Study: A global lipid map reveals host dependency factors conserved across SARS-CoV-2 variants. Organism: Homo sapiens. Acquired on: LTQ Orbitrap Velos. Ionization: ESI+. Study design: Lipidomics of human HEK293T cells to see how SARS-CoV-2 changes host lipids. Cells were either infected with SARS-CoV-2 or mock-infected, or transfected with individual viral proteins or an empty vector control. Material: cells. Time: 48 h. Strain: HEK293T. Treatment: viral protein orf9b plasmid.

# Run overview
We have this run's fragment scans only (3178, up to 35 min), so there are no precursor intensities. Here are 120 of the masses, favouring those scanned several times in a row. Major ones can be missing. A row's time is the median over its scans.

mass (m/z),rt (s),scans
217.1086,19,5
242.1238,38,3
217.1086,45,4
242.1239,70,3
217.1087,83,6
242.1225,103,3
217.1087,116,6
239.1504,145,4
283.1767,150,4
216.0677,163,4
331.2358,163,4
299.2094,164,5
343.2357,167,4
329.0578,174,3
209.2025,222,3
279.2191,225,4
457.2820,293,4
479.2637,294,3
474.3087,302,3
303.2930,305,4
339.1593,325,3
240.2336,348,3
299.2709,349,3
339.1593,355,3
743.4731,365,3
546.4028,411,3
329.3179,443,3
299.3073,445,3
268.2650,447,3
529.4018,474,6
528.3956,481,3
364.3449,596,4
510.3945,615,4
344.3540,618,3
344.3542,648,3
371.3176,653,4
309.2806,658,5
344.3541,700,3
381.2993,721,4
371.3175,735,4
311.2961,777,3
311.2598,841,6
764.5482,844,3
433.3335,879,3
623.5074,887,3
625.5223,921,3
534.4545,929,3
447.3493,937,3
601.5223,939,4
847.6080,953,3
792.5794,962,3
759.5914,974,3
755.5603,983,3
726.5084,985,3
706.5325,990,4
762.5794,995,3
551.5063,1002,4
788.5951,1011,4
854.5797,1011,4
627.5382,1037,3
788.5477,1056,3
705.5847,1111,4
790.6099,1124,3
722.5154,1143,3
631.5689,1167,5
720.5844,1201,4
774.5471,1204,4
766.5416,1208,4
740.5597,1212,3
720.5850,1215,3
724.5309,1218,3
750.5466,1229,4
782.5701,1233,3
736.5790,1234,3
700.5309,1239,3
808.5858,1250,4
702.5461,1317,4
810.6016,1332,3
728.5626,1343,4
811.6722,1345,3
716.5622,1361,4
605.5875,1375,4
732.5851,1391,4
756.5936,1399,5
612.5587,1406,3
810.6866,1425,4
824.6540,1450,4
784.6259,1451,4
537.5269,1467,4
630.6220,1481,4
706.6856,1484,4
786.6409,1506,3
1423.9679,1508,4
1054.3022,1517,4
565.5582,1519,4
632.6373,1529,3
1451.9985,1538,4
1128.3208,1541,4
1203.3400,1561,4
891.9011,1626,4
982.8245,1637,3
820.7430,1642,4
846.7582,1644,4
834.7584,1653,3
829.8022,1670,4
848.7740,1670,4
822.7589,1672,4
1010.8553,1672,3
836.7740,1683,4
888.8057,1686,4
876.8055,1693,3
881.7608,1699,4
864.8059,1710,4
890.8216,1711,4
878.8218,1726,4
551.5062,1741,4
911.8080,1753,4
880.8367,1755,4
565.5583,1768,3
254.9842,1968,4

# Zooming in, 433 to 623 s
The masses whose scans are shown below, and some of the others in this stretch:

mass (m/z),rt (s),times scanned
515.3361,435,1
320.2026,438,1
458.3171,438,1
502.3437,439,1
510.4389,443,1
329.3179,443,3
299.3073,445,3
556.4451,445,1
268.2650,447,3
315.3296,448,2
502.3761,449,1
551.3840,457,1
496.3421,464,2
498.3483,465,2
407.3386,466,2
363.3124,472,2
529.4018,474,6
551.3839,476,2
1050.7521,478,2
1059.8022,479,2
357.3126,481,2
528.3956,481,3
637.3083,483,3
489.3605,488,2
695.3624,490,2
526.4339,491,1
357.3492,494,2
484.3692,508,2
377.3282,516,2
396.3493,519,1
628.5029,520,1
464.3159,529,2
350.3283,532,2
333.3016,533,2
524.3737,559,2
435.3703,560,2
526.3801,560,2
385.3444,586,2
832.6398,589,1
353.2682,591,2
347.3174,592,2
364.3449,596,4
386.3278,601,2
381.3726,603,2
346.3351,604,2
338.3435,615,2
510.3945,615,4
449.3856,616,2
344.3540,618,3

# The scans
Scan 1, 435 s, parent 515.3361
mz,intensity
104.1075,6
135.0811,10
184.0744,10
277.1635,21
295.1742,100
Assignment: By mass alone: 135.0811 C9H11O+, 104.1075 C5H14NO+.

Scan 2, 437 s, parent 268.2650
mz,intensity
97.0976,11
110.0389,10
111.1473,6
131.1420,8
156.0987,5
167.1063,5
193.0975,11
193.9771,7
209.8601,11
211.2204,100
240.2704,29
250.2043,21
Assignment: Ion formula probably C17H34NO+. This scan alone may not settle the call. Much of the strong signal is not assigned to this ion.

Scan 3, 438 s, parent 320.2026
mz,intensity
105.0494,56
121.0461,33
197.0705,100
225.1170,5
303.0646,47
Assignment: Ion formula probably C22H26NO+. This scan alone may not settle the call. Much of the strong signal is not assigned to this ion.

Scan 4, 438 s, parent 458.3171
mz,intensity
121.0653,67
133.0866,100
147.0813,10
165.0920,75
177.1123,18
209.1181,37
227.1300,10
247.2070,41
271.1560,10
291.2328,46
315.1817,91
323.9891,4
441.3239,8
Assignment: By mass alone: 165.0920 C10H13O2+, 133.0866 C6H13O3+, 121.0653 C8H9O+.

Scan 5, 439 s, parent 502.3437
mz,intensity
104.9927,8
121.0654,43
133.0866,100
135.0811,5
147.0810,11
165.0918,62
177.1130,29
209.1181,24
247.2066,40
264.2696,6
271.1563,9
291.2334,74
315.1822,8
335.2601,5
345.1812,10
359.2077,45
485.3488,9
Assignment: Ion formula probably C23H52NO8S+. This spectrum alone may not be enough to confirm it. Estimated probability 0.54.
Structure candidates for C23H48O8S [M+NH4]+, most likely first:
CCCCCCCCCCCCCCCOCCOCCOCCOCCOS(=O)(=O)O: 28%
not listed: 72%
Assigned peaks:
121.0654: C8H9O+
133.0866: C6H13O3+
135.0811: C9H11O+
147.0810: C10H11O+
165.0918: C10H13O2+
177.1130: C8H17O4+
209.1181: C12H17O3+
247.2066: C17H27O+
264.2696: C18H34N+
271.1563: C14H23O5+
335.2601: C21H35O3+

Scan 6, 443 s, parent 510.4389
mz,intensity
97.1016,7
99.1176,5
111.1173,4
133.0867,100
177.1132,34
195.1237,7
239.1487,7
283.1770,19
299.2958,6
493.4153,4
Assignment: Tentatively CCCCCCCCCCCCCCCOCCOCCOCCOCCOCCOCCO or a related isomer (C27H56O7, [M+NH4]+). Estimated probability 0.53.
Structure candidates for C27H56O7 [M+NH4]+, most likely first:
CCCCCCCCCCCCCCCOCCOCCOCCOCCOCCOCCO: 27%
not listed: 73%
Assigned peaks:
97.1016: C7H13+
99.1176: C7H15+
111.1173: C8H15+
195.1237: C8H19O5+
283.1770: C12H27O7+

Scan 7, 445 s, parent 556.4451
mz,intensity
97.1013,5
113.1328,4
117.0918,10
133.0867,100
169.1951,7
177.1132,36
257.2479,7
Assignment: Tentatively Octaethylene glycol monododecyl ether, CCCCCCCCCCCCOCCOCCOCCOCCOCCOCCOCCOCCO or a related isomer (C28H58O9, [M+NH4]+). Estimated probability 0.69.
Assigned peaks:
97.1013: C7H13+
113.1328: C8H17+
117.0918: C6H13O2+
133.0867: C6H13O3+
169.1951: C12H25+
177.1132: C8H17O4+

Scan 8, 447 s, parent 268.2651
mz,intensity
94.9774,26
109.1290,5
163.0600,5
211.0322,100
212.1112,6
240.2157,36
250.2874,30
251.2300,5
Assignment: Ion formula probably C17H34NO+. This scan alone may not settle the call. Much of the strong signal is not assigned to this ion.

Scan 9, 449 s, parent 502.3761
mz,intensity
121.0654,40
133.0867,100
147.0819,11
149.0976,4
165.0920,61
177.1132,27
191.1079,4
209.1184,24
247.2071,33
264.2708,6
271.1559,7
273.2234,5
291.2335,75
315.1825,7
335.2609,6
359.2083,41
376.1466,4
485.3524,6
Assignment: Tentatively CCCCCCCCCc1ccc(OCCOCCOCCOCCOCCOCCO)cc1 or a related isomer (C27H48O7, [M+NH4]+). Estimated probability 0.52.
Structure candidates for C27H48O7 [M+NH4]+, most likely first:
CCCCCCCCCc1ccc(OCCOCCOCCOCCOCCOCCO)cc1: 37%
CCCCCCC(C)(C)c1ccc(OCCOCCOCCOCCOCCOCCO)cc1: 29%
CCC(C)CCC(CC)c1ccc(OCCOCCOCCOCCOCCOCCO)cc1: 4%
not listed: 30%
Assigned peaks:
121.0654: C8H9O+
147.0819: C10H11O+
149.0976: C10H13O+
165.0920: C10H13O2+
191.1079: C12H15O2+
209.1184: C12H17O3+
247.2071: C17H27O+
264.2708: C18H34N+
271.1559: C14H23O5+
273.2234: C19H29O+
315.1825: C16H27O6+
359.2083: C18H31O7+

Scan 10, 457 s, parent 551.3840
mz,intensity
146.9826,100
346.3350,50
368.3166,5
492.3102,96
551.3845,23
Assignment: Ion formula probably C32H52N2NaO4+. Another ion of the same compound would help confirm this. Estimated probability 0.61.
Assigned peaks:
368.3166: C20H43NNaO3+
492.3102: C29H43NNaO4+ (loss of C3H9N)
551.3845: C32H52N2NaO4+ precursor

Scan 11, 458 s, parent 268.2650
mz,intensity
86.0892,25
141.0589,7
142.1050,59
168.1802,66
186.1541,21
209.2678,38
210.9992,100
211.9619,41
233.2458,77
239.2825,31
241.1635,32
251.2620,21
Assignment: Ion formula probably C17H34NO+. This scan alone may not settle the call. Much of the strong signal is not assigned to this ion.

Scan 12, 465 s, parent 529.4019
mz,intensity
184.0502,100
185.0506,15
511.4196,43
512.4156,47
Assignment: Ion formula probably C32H53N2O4+. This scan alone may not settle the call. Much of the strong signal is not assigned to this ion.

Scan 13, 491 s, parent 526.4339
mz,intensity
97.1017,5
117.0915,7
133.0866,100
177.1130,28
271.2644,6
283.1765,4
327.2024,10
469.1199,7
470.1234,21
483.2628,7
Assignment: Ion C27H60NO8+, likely [M+NH4]+ of C27H56O8; structure open. Estimated probability 0.94. Likely class: Organooxygen compounds.
Structure candidates for C27H56O8 [M+NH4]+, most likely first:
CCCCCCCCCCCCCOCCOCCOCCOCCOCCOCCOCCO: 23%
CC(C)CCCCCCCCCCOCCOCCOCCOCCOCCOCCOCCO: 15%
not listed: 62%
Assigned peaks:
97.1017: C7H13+
117.0915: C6H13O2+
271.2644: C17H35O2+
283.1765: C12H27O7+
327.2024: C14H31O8+

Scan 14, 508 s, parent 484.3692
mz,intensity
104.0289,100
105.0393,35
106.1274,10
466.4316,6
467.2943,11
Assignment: Ion formula probably C24H53NO6P+. What was isolated is the M+2 isotope of that ion.

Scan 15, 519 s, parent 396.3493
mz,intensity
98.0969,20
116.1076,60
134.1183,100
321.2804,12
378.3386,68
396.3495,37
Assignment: Ion C24H46NO3+, likely [M+H]+ of C24H45NO3; structure open. Estimated probability 0.99.
Assigned peaks:
98.0969: C6H12N+
116.1076: C6H14NO+
134.1183: C6H16NO2+
321.2804: C21H37O2+ (loss of C3H9NO)
378.3386: C24H44NO2+ (loss of H2O)
396.3495: C24H46NO3+ precursor

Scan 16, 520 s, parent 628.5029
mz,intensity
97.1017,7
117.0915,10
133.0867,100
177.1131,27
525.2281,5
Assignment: Ion C32H70NO10+, likely [M+NH4]+ of C32H66O10; structure open. Estimated probability 0.75.
Structure candidates for C32H66O10 [M+NH4]+, most likely first:
CCCCCCCCCCCCCCOCCOCCOCCOCCOCCOCCOCCOCCOCCO: 51%
not listed: 49%
Assigned peaks:
97.1017: C7H13+
117.0915: C6H13O2+
133.0867: C6H13O3+
177.1131: C8H17O4+

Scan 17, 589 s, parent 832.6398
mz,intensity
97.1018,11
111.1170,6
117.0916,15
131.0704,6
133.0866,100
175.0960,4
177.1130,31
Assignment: Tentatively CCCCCCCCCCCCCCCCOCCOCCOCCOCCOCCOCCOCCOCCOCCOCCOCCOCCOCCO or a related isomer (C42H86O14, [M+NH4]+). Estimated probability 0.54. Likely class: Organooxygen compounds.
Assigned peaks:
97.1018: C7H13+
111.1170: C8H15+
117.0916: C6H13O2+
131.0704: C6H11O3+
133.0866: C6H13O3+
177.1130: C8H17O4+

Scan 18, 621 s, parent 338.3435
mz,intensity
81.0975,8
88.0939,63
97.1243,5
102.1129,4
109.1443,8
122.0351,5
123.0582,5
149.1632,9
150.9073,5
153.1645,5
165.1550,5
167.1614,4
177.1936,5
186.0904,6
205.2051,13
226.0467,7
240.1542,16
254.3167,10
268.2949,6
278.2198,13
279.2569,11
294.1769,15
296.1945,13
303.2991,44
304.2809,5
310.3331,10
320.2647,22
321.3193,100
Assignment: Ion formula probably C22H44NO+. Much of the strong signal is not assigned to this ion.

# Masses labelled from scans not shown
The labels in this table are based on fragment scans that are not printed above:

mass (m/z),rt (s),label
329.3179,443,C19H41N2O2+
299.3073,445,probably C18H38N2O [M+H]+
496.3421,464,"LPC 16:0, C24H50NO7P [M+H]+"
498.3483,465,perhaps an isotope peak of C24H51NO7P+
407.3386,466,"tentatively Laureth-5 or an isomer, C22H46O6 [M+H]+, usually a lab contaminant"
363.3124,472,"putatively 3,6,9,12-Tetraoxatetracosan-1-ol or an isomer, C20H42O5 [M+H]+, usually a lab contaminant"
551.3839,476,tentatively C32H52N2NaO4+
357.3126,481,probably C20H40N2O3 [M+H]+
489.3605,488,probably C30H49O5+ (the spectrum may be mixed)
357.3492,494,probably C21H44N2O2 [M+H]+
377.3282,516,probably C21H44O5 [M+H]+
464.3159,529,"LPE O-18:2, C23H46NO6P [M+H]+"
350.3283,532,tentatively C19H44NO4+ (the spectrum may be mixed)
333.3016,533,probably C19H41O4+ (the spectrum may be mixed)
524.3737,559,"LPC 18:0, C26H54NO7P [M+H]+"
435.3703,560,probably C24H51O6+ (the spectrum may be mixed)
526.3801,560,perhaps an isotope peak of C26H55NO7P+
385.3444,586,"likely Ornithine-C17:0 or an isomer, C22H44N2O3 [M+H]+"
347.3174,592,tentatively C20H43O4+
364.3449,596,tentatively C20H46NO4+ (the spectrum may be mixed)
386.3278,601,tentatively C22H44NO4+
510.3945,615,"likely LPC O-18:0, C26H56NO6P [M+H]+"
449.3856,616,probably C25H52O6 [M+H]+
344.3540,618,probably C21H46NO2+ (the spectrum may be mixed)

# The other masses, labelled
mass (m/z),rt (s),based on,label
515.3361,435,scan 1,not assigned
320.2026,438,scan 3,tentatively C22H26NO+ (the spectrum may be mixed)
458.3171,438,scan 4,not assigned
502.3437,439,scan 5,tentatively C23H52NO8S+
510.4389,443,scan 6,"tentatively CCCCCCCCCCCCCCCOCCOCCOCCOCCOCCOCCO or an isomer, C27H56O7 [M+NH4]+, usually a lab contaminant"
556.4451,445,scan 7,"tentatively Octaethylene glycol monododecyl ether or an isomer, C28H58O9 [M+NH4]+, usually a lab contaminant"
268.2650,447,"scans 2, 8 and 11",tentatively C17H34NO+ (the spectrum may be mixed)
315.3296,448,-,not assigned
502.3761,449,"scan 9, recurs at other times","tentatively CCCCCCCCCc1ccc(OCCOCCOCCOCCOCCOCCO)cc1 or an isomer, C27H48O7 [M+NH4]+, usually a lab contaminant (perhaps background, or a peak's tail)"
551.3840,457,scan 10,tentatively C32H52N2NaO4+
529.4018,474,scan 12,tentatively C32H53N2O4+ (the spectrum may be mixed)
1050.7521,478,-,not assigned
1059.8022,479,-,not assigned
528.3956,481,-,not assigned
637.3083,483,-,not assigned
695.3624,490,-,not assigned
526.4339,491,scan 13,probably C27H56O8 [M+NH4]+
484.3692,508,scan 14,perhaps an isotope peak of C24H53NO6P+
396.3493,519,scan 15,probably C24H45NO3 [M+H]+
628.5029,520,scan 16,probably C32H66O10 [M+NH4]+
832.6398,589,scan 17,"tentatively CCCCCCCCCCCCCCCCOCCOCCOCCOCCOCCOCCOCCOCCOCCOCCOCCOCCOCCO or an isomer, C42H86O14 [M+NH4]+, usually a lab contaminant"
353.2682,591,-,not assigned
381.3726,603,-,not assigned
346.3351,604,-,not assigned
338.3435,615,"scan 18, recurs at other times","tentatively C22H44NO+ (the spectrum may be mixed) (perhaps background, or a peak's tail)"